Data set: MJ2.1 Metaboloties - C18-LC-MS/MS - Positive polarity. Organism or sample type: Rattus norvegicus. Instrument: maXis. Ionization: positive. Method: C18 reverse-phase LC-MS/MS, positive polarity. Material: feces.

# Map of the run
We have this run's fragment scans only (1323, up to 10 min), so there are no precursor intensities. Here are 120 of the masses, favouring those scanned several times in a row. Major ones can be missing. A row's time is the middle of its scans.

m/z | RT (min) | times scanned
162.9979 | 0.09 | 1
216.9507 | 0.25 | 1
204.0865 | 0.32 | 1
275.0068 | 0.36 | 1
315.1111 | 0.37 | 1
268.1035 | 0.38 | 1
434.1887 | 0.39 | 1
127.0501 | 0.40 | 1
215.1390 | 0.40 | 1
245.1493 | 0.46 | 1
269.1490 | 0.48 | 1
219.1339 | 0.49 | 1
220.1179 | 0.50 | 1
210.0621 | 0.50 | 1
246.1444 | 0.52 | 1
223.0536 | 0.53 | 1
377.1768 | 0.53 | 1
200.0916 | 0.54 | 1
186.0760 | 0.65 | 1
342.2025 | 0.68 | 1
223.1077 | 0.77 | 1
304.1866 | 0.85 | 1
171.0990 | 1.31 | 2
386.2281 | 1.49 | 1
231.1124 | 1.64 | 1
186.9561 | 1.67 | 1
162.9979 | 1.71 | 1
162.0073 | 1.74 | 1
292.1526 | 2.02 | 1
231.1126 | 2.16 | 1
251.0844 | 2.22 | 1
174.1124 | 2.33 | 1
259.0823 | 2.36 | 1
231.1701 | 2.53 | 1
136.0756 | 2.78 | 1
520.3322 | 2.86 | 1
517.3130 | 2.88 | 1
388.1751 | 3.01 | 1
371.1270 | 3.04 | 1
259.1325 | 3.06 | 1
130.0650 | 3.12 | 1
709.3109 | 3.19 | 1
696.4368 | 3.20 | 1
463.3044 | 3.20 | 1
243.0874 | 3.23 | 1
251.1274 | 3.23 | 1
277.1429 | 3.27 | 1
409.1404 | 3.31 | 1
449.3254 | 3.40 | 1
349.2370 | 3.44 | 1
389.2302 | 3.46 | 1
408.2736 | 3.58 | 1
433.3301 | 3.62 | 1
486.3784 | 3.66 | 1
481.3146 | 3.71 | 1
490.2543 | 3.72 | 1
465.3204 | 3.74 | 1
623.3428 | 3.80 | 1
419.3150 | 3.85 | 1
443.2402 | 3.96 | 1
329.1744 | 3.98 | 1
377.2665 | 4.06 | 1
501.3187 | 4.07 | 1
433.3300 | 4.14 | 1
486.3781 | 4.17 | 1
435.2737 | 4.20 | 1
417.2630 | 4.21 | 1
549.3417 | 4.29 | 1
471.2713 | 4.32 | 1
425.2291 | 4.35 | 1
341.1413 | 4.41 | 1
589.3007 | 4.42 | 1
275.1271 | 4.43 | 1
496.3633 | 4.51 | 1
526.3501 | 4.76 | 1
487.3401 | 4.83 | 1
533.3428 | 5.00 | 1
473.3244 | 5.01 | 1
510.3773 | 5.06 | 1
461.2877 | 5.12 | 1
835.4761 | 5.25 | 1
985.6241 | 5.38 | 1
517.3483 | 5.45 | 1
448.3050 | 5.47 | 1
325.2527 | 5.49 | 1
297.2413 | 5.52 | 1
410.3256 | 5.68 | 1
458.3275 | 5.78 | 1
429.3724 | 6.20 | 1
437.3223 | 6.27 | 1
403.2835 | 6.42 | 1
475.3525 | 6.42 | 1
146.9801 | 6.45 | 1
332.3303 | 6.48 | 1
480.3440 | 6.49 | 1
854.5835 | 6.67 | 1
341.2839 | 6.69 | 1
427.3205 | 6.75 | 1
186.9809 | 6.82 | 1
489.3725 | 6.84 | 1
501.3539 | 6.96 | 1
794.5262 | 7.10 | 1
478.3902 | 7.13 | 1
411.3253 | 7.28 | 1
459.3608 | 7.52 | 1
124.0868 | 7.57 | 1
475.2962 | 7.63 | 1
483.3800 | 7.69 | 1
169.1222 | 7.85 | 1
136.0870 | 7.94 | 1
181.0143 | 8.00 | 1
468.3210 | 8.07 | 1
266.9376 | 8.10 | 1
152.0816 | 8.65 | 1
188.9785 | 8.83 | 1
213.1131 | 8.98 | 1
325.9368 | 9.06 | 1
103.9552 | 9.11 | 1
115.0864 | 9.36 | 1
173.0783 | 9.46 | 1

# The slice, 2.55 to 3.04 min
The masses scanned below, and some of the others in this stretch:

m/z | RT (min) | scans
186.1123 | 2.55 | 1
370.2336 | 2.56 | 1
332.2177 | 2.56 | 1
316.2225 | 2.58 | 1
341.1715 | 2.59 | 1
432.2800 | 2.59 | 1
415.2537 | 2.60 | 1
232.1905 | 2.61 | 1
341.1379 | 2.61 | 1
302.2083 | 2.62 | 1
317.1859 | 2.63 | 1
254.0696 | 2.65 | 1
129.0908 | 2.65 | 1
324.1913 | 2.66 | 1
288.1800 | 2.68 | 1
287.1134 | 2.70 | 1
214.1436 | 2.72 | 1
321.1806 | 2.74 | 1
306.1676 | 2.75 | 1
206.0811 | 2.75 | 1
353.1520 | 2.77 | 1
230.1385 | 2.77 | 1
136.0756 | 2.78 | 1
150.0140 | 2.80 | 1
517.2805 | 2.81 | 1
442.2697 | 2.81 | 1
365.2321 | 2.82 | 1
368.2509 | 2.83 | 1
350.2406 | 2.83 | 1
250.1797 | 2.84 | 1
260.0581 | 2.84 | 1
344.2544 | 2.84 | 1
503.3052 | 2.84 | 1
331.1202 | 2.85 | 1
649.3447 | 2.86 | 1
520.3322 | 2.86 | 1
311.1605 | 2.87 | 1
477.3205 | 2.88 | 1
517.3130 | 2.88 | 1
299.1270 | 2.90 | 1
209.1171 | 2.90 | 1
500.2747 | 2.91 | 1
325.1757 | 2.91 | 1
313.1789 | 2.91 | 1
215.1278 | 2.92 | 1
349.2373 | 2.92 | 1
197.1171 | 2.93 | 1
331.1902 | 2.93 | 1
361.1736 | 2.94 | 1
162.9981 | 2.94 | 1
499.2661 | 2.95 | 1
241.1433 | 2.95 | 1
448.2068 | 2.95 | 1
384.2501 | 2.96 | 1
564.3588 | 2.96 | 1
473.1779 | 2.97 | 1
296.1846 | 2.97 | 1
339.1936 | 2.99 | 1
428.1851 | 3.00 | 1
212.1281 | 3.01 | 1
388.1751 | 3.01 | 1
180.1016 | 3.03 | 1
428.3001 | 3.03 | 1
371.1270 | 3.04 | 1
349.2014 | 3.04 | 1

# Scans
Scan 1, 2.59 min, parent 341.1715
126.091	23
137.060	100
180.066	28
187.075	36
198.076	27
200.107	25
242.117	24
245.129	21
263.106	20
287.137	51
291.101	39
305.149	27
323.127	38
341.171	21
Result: By mass alone: 126.091 C7H12NO+.

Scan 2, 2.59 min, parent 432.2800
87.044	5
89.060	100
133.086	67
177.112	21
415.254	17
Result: [M+NH4]+ of C18H38O10, probably Nonaethylene glycol, OCCOCCOCCOCCOCCOCCOCCOCCOCCO. Estimated probability 0.76. Likely class: Organooxygen compounds.
Peaks: 415.254 = C18H39O10+ loss of NH3; 177.112 = C8H17O4+ (piece *CCOCCOCCOCCO); 133.086 = C6H13O3+ (piece *CCOCCOCCO); 89.060 = C4H9O2+ (piece *CCOCCO); 87.044 = C4H7O2+
Structure candidates for C18H38O10 [M+NH4]+, most likely first: Nonaethylene glycol, OCCOCCOCCOCCOCCOCCOCCOCCOCCO (0.76); not listed (0.24)

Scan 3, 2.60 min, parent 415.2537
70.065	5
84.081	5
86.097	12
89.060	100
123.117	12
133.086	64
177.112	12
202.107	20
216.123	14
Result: Appears at about the same time as scan 2, and together they fit one molecule, C18H38O10, as [M+NH4]+ there and [M+H]+ here. From this scan alone: Candidate ion formulas, none certain: C19H35N4O6+, score 0.11. By mass alone: 133.086 C6H13O3+, 123.117 C9H15+, 89.060 C4H9O2+, 86.097 C5H12N+, 84.081 C5H10N+.

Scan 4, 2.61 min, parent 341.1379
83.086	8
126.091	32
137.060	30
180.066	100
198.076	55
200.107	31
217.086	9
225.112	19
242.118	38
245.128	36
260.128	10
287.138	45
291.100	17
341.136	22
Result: Composition C20H21O5+; not identified further. A better scan would help confirm this. Much of the strong signal is not assigned to this ion.

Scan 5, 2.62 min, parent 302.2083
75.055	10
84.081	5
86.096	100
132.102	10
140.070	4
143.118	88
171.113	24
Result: Ion C14H28N3O4+, likely [M+H]+ of C14H27N3O4; structure open. Estimated probability 0.99.
Peaks: 171.113 = C8H15N2O2+ loss of C6H13NO2; 143.118 = C7H15N2O+ loss of C7H13NO3; 140.070 = C7H10NO2+ loss of C7H18N2O2; 132.102 = C6H14NO2+ loss of C8H14N2O2; 86.096 = C5H12N+; 84.081 = C5H10N+; 75.055 = C2H7N2O+
Structure candidates for C14H27N3O4 [M+H]+, most likely first: Gly-Ile-Ile, CCC(C)C(NC(=O)C(NC(=O)CN)C(C)CC)C(=O)O (0.17); Gly-Leu-Ile, CCC(C)C(NC(=O)C(CC(C)C)NC(=O)CN)C(=O)O (0.05); Gly-Ile-Leu, CCC(C)C(NC(=O)CN)C(=O)NC(CC(C)C)C(=O)O (0.04); not listed (0.74)

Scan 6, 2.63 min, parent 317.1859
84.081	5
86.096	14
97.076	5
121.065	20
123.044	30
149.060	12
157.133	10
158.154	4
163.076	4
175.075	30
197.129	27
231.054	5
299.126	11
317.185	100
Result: Candidate ion formulas, none certain: C18H25N2O3+, score 0.87. Top candidate: [M+H]+ of C18H24N2O3. If C18H25N2O3+: assigned product ions: 197.129 C10H17N2O2+, 175.075 C11H11O2+, 163.076 C10H11O2+, 158.154 C9H20NO+, 157.133 C8H17N2O+, 149.060 C9H9O2+, 123.044 C7H7O2+, 121.065 C8H9O+, 97.076 C5H9N2+, 86.096 C5H12N+, 84.081 C5H10N+.

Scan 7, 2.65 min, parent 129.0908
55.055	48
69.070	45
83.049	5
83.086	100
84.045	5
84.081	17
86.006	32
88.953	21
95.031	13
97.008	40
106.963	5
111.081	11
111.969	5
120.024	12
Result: Losses from the precursor: H2O to 111.081, CH2O2 to 83.086, C2H4O2 to 69.070. By mass alone: 111.081 C7H11O+, 84.081 C5H10N+, 83.086 C6H11+, 69.070 C5H9+, 55.055 C4H7+.

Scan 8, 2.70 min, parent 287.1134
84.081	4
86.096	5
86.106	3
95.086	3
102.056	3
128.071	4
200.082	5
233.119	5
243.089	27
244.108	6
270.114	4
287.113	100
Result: Best ion formula, uncertain: C14H15N4O3+.

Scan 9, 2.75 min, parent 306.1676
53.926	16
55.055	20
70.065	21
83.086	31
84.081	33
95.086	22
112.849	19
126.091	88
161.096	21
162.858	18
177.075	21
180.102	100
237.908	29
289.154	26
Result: By mass alone: 95.086 C7H11+, 84.081 C5H10N+, 83.086 C6H11+, 70.065 C4H8N+, 55.055 C4H7+.

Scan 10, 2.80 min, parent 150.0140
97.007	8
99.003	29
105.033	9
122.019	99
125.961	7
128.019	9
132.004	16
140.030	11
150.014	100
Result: Losses from the precursor: H2O to 132.004, CO to 122.019.

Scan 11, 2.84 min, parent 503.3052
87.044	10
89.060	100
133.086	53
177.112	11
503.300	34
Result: Level 2: undecaethylene glycol | C22H46O12 | [M+H]+ | C(COCCOCCOCCOCCOCCO)OCCOCCOCCOCCOCCO. Class: Organic oxygen compounds > Organooxygen compounds.
Peaks: 177.112 = C8H17O4+ (piece *CCOCCOCCOCCO); 133.086 = C6H13O3+ (piece *CCOCCOCCO); 89.060 = C4H9O2+ (piece *CCOCCO); 87.044 = C4H7O2+

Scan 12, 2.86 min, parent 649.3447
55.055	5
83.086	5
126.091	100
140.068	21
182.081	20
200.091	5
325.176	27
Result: Candidate ion formulas, none certain: C35H50N2NaO8+, score 0.23. By mass alone: 126.091 C7H12NO+, 83.086 C6H11+.

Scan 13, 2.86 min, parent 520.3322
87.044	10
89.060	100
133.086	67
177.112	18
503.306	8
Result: Elutes with scan 11, and the two masses fit one molecule, C22H46O12, as [M+H]+ there and [M+NH4]+ here. C22H46O12, seen as [M+NH4]+. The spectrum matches undecaethylene glycol, OCCOCCOCCOCCOCCOCCOCCOCCOCCOCCOCCO (MSI level 2). Class: Organic oxygen compounds / Organooxygen compounds.
Peaks: 503.306 = C22H47O12+ loss of NH3; 177.112 = C8H17O4+ (piece *CCOCCOCCOCCO); 133.086 = C6H13O3+ (piece *CCOCCOCCO); 89.060 = C4H9O2+ (piece *CCOCCO); 87.044 = C4H7O2+

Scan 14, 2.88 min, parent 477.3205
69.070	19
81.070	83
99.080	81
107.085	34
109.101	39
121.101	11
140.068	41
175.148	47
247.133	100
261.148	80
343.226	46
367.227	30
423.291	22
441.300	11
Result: Composition C28H45O6+; not identified further. Estimated probability 0.92.
Peaks: 441.300 = C28H41O4+ loss of 2 H2O; 423.291 = C28H39O3+ loss of 3 H2O; 343.226 = C22H31O3+ loss of C6H14O3; 261.148 = C16H21O3+; 247.133 = C15H19O3+; 175.148 = C13H19+; 121.101 = C9H13+; 109.101 = C8H13+; 107.085 = C8H11+; 99.080 = C6H11O+; 81.070 = C6H9+; 69.070 = C5H9+

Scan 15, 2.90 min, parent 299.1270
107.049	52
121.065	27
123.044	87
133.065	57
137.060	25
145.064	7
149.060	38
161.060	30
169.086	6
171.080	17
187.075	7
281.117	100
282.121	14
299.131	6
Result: Ion C18H19O4+, likely [M+H]+ of C18H18O4; structure open. Estimated probability 0.80.
Peaks: 299.131 = C18H19O4+ (precursor); 281.117 = C18H17O3+ loss of H2O; 187.075 = C12H11O2+ loss of C6H8O2; 171.080 = C12H11O+ loss of C6H8O3; 169.086 = C9H13O3+ loss of C9H6O; 161.060 = C10H9O2+ loss of C8H10O2; 149.060 = C9H9O2+ loss of C9H10O2; 145.064 = C10H9O+ loss of C8H10O3; 137.060 = C8H9O2+ loss of C10H10O2; 133.065 = C9H9O+ loss of C9H10O3; 123.044 = C7H7O2+ loss of C11H12O2; 121.065 = C8H9O+ loss of C10H10O3; 107.049 = C7H7O+ loss of C11H12O3
Structure candidates for C18H18O4 [M+H]+, most likely first: Enterolactone, O=C1OCC(Cc2cccc(O)c2)C1Cc1cccc(O)c1 (0.41); not listed (0.59)

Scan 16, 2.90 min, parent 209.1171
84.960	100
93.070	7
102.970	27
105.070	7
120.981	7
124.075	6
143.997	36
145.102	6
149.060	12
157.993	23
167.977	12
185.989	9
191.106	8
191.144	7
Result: Reads as calcium adduct ion (CaC6H21N2O3+). Estimated probability 0.59.

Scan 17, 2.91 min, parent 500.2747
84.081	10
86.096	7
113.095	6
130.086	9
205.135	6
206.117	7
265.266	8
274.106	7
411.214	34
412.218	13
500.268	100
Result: By mass alone: 130.086 C6H12NO2+, 86.096 C5H12N+, 84.081 C5H10N+.

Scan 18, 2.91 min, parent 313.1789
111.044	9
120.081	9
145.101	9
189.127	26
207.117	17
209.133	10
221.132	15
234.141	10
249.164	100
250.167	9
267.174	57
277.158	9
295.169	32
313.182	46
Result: Composition C20H25O3+; not identified further. Estimated probability 1.00.
Peaks: 313.182 = C20H25O3+ (precursor); 295.169 = C20H23O2+ loss of H2O; 277.158 = C20H21O+ loss of 2 H2O; 267.174 = C19H23O+ loss of CH2O2; 249.164 = C19H21+ loss of CH2O2 + H2O; 234.141 = C18H18+•; 221.132 = C17H17+ loss of C3H8O3; 209.133 = C16H17+ loss of C4H8O3; 207.117 = C16H15+ loss of C4H10O3; 189.127 = C13H17O+ loss of C7H8O2; 145.101 = C11H13+ loss of C9H12O3; 111.044 = C6H7O2+

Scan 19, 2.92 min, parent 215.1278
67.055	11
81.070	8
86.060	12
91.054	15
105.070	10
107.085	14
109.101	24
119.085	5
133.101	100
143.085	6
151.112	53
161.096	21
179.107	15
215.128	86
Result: Ion C11H19O4+, likely [M+H]+ of C11H18O4; structure open. Estimated probability 0.99.
Peaks: 215.128 = C11H19O4+ (precursor); 179.107 = C11H15O2+ loss of 2 H2O; 161.096 = C11H13O+ loss of 3 H2O; 151.112 = C10H15O+ loss of CH2O2 + H2O; 143.085 = C11H11+; 133.101 = C10H13+; 119.085 = C9H11+; 109.101 = C8H13+ loss of C3H6O4; 107.085 = C8H11+ loss of C3H8O4; 105.070 = C8H9+; 91.054 = C7H7+; 81.070 = C6H9+ loss of C5H10O4; 67.055 = C5H7+ loss of C6H12O4

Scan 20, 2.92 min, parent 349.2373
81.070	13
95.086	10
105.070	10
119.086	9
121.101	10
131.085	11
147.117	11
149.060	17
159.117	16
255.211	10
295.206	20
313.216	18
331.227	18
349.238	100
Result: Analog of pregnenolone (CC(=O)C1CCC2C3CC=C4CC(O)CCC4(C)C3CCC12C); mass difference +31.9898, +O2. Ion C21H33O4+, neutral C21H32O4. Treat the relationship as a lead only.
Peaks: 349.238 = C21H33O4+ (precursor); 331.227 = C21H31O3+ loss of H2O; 313.216 = C21H29O2+ loss of 2 H2O; 255.211 = C19H27+ loss of C2H6O4; 159.117 = C12H15+ loss of C9H18O4; 149.060 = C9H9O2+; 147.117 = C11H15+; 131.085 = C10H11+; 121.101 = C9H13+; 119.086 = C9H11+; 105.070 = C8H9+; 95.086 = C7H11+; 81.070 = C6H9+

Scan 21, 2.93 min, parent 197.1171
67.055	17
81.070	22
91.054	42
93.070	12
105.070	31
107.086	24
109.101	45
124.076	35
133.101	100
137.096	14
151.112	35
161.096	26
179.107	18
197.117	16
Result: Comes out with scan 19, and the two masses fit one molecule, C11H18O4, as [M+H]+ there and [M+H-H2O]+ here. So this ion is probably C11H17O3+.
Peaks: 197.117 = C11H17O3+ (precursor); 179.107 = C11H15O2+ loss of H2O; 161.096 = C11H13O+ loss of 2 H2O; 151.112 = C10H15O+ loss of CH2O2; 137.096 = C9H13O+ loss of C2H4O2; 133.101 = C10H13+ loss of CH2O2 + H2O; 109.101 = C8H13+ loss of C3H4O3; 107.086 = C8H11+ loss of C3H6O3; 105.070 = C8H9+ loss of C3H8O3; 93.070 = C7H9+ loss of C4H8O3; 91.054 = C7H7+ loss of C4H10O3; 81.070 = C6H9+ loss of C5H8O3; 67.055 = C5H7+ loss of C6H10O3

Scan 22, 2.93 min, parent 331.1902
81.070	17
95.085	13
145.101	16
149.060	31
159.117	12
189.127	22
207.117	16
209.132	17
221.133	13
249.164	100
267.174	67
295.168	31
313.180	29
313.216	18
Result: Composition C20H27O4+; not identified further. Estimated probability 0.99.
Peaks: 313.180 = C20H25O3+ loss of H2O; 295.168 = C20H23O2+ loss of 2 H2O; 267.174 = C19H23O+ loss of CH2O2 + H2O; 249.164 = C19H21+; 221.133 = C17H17+; 209.132 = C16H17+ loss of C4H10O4; 189.127 = C13H17O+ loss of C7H10O3; 159.117 = C12H15+ loss of C8H12O4; 149.060 = C9H9O2+ loss of C11H18O2; 145.101 = C11H13+ loss of C9H14O4; 95.085 = C7H11+; 81.070 = C6H9+

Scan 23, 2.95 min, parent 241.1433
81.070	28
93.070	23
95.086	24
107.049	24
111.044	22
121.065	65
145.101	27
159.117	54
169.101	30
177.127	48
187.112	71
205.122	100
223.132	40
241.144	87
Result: Ion C13H21O4+, likely [M+H]+ of C13H20O4; structure open. Estimated probability 0.80.
Peaks: 241.144 = C13H21O4+ (precursor); 205.122 = C13H17O2+ loss of 2 H2O; 187.112 = C13H15O+ loss of 3 H2O; 177.127 = C12H17O+ loss of CH2O2 + H2O; 169.101 = C13H13+; 159.117 = C12H15+; 145.101 = C11H13+; 121.065 = C8H9O+ loss of C5H12O3; 111.044 = C6H7O2+ loss of C7H14O2; 107.049 = C7H7O+ loss of C6H14O3; 95.086 = C7H11+ loss of C6H10O4; 93.070 = C7H9+ loss of C6H12O4; 81.070 = C6H9+ loss of C7H12O4

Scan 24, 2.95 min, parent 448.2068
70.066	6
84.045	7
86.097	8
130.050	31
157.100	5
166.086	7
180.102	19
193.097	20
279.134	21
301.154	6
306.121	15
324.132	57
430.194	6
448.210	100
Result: Candidate ion formulas, none certain: C22H30N3O7+, score 0.73. Top candidate: [M+H]+ of C22H29N3O7. If C22H30N3O7+: fragment formulas: 301.154 C17H21N2O3+, 279.134 C14H19N2O4+, 193.097 C10H13N2O2+, 180.102 C10H14NO2+, 166.086 C9H12NO2+, 130.050 C5H8NO3+, 86.097 C5H12N+, 84.045 C4H6NO+, 70.066 C4H8N+.

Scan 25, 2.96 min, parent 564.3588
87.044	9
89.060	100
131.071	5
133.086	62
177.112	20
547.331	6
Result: [M+NH4]+ of dodecaethylene glycol (C24H50O13); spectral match. OCCOCCOCCOCCOCCOCCOCCOCCOCCOCCOCCOCCO. (Organic oxygen compounds > Organooxygen compounds).
Peaks: 547.331 = C24H51O13+ loss of NH3; 177.112 = C8H17O4+ (piece *CCOCCOCCOCCO); 133.086 = C6H13O3+ (piece *CCOCCOCCO); 131.071 = C6H11O3+; 89.060 = C4H9O2+ (piece *CCOCCO); 87.044 = C4H7O2+

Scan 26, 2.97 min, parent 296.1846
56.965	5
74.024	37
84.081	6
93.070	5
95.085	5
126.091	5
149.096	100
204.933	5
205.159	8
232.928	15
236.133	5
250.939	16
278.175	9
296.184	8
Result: Ion C16H26NO4+, likely [M+H]+ of C16H25NO4; structure open. Estimated probability 0.86.
Peaks: 296.184 = C16H26NO4+ (precursor); 278.175 = C16H24NO3+ loss of H2O; 205.159 = C14H21O+ loss of C2H5NO3; 149.096 = C10H13O+ loss of C6H13NO3; 126.091 = C7H12NO+ loss of C9H14O3; 95.085 = C7H11+; 93.070 = C7H9+; 84.081 = C5H10N+; 74.024 = C2H4NO2+

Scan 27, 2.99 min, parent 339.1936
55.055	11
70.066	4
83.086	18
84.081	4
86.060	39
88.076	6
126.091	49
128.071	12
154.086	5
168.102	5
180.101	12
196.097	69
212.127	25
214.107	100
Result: By mass alone: 128.071 C6H10NO2+, 126.091 C7H12NO+, 88.076 C4H10NO+, 86.060 C4H8NO+, 83.086 C6H11+, 55.055 C4H7+.

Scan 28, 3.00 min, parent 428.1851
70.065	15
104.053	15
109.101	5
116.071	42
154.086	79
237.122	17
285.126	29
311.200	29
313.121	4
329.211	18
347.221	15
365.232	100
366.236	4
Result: By mass alone: 154.086 C8H12NO2+, 116.071 C5H10NO2+, 70.065 C4H8N+.

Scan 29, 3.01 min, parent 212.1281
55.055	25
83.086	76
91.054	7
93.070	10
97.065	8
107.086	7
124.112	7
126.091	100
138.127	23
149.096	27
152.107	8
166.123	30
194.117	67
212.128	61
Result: Composition C11H18NO3+; not identified further. Estimated probability 1.00.
Peaks: 212.128 = C11H18NO3+ (precursor); 194.117 = C11H16NO2+ loss of H2O; 166.123 = C10H16NO+ loss of CH2O2; 152.107 = C9H14NO+ loss of C2H4O2; 149.096 = C10H13O+ loss of CH5NO2; 138.127 = C9H16N+ loss of C2H2O3; 126.091 = C7H12NO+ loss of C4H6O2; 124.112 = C8H14N+ loss of C3H4O3; 107.086 = C8H11+ loss of C3H7NO3; 97.065 = C6H9O+ loss of C5H9NO2; 93.070 = C7H9+ loss of C4H9NO3; 91.054 = C7H7+ loss of C4H11NO3; 83.086 = C6H11+ loss of C5H7NO3; 55.055 = C4H7+ loss of C7H11NO3

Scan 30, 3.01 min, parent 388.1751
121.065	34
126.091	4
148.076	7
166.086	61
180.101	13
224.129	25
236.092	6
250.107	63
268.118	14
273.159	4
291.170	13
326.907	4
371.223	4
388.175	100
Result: Composition C21H26NO6+; not identified further. Estimated probability 0.90.
Peaks: 388.175 = C21H26NO6+ (precursor); 268.118 = C13H18NO5+ loss of C8H8O; 250.107 = C13H16NO4+ loss of C8H10O2; 236.092 = C12H14NO4+ loss of C9H12O2; 224.129 = C12H18NO3+ loss of C9H8O3; 180.101 = C10H14NO2+; 166.086 = C9H12NO2+; 148.076 = C9H10NO+; 126.091 = C7H12NO+; 121.065 = C8H9O+

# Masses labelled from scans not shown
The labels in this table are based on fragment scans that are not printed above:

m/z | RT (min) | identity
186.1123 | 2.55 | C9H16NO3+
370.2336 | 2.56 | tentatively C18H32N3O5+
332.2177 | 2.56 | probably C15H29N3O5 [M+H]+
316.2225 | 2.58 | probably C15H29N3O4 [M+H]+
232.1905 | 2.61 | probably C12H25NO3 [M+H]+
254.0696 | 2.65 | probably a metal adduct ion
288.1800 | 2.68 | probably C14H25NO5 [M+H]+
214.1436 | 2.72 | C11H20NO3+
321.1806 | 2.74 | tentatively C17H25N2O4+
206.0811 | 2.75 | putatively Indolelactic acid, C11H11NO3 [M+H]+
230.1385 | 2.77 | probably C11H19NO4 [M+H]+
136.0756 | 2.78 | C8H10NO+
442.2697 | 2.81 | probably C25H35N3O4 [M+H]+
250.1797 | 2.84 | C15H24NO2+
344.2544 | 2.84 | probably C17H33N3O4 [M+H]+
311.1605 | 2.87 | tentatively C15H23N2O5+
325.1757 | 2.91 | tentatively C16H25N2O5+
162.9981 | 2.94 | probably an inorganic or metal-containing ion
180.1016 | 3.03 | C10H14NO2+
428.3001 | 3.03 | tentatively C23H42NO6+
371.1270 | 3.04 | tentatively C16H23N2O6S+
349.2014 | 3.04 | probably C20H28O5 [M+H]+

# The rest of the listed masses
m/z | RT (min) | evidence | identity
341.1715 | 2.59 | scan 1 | not assigned
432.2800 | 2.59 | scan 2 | likely Nonaethylene glycol, C18H38O10 [M+NH4]+, usually a lab contaminant
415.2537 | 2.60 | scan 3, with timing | probably [M+H]+ of the molecule that gives 432.2800 (likely Nonaethylene glycol), usually a lab contaminant
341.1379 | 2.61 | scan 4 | probably C20H21O5+ (the spectrum may be mixed)
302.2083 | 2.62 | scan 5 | probably C14H27N3O4 [M+H]+
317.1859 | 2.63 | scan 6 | not assigned
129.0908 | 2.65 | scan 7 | not assigned
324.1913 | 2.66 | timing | probably [M+Na]+ of the molecule that gives 302.2083 (C14H27N3O4)
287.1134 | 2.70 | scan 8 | tentatively C14H15N4O3+
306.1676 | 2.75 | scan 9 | not assigned
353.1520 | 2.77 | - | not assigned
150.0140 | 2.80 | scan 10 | not assigned
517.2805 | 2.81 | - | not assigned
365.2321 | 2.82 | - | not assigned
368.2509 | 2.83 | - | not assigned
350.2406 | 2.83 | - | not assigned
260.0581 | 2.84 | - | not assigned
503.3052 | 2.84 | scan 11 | putatively undecaethylene glycol, C22H46O12 [M+H]+, usually a lab contaminant
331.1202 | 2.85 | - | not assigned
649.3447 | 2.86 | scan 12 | not assigned
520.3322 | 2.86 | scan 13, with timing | probably [M+NH4]+ of the molecule that gives 503.3052 (putatively undecaethylene glycol), usually a lab contaminant
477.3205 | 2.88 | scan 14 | C28H45O6+
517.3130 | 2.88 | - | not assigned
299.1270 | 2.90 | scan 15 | probably C18H18O4 [M+H]+
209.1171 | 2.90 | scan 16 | probably a calcium adduct ion
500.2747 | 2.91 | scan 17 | not assigned
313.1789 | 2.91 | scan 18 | C20H25O3+
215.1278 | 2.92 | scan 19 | probably C11H18O4 [M+H]+
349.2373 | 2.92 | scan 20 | C21H33O4+
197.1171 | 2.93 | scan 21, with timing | probably [M+H-H2O]+ of the molecule that gives 215.1278 (C11H18O4)
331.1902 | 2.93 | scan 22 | C20H27O4+
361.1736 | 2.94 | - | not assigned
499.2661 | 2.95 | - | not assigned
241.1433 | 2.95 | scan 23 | probably C13H20O4 [M+H]+
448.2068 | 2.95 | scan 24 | not assigned
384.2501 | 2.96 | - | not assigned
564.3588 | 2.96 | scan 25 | putatively dodecaethylene glycol, C24H50O13 [M+NH4]+, usually a lab contaminant
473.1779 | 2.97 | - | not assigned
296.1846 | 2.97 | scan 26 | probably C16H25NO4 [M+H]+
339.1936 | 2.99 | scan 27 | not assigned
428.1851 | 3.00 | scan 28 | not assigned
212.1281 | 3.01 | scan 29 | C11H18NO3+
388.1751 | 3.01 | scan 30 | C21H26NO6+

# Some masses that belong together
- At 2.59 min, 2 masses probably come from one molecule, likely Nonaethylene glycol (C18H38O10), usually a lab contaminant: 432.2800 [M+NH4]+ and 415.2537 [M+H]+.
- At 2.62 min, 2 masses probably come from one molecule, C14H27N3O4: 302.2083 [M+H]+ and 324.1913 [M+Na]+.
- At 2.84 min, 2 masses probably come from one molecule, putatively undecaethylene glycol (C22H46O12), usually a lab contaminant: 503.3052 [M+H]+ and 520.3322 [M+NH4]+.
- At 2.92 min, 2 masses probably come from one molecule, C11H18O4: 215.1278 [M+H]+ and 197.1171 [M+H-H2O]+.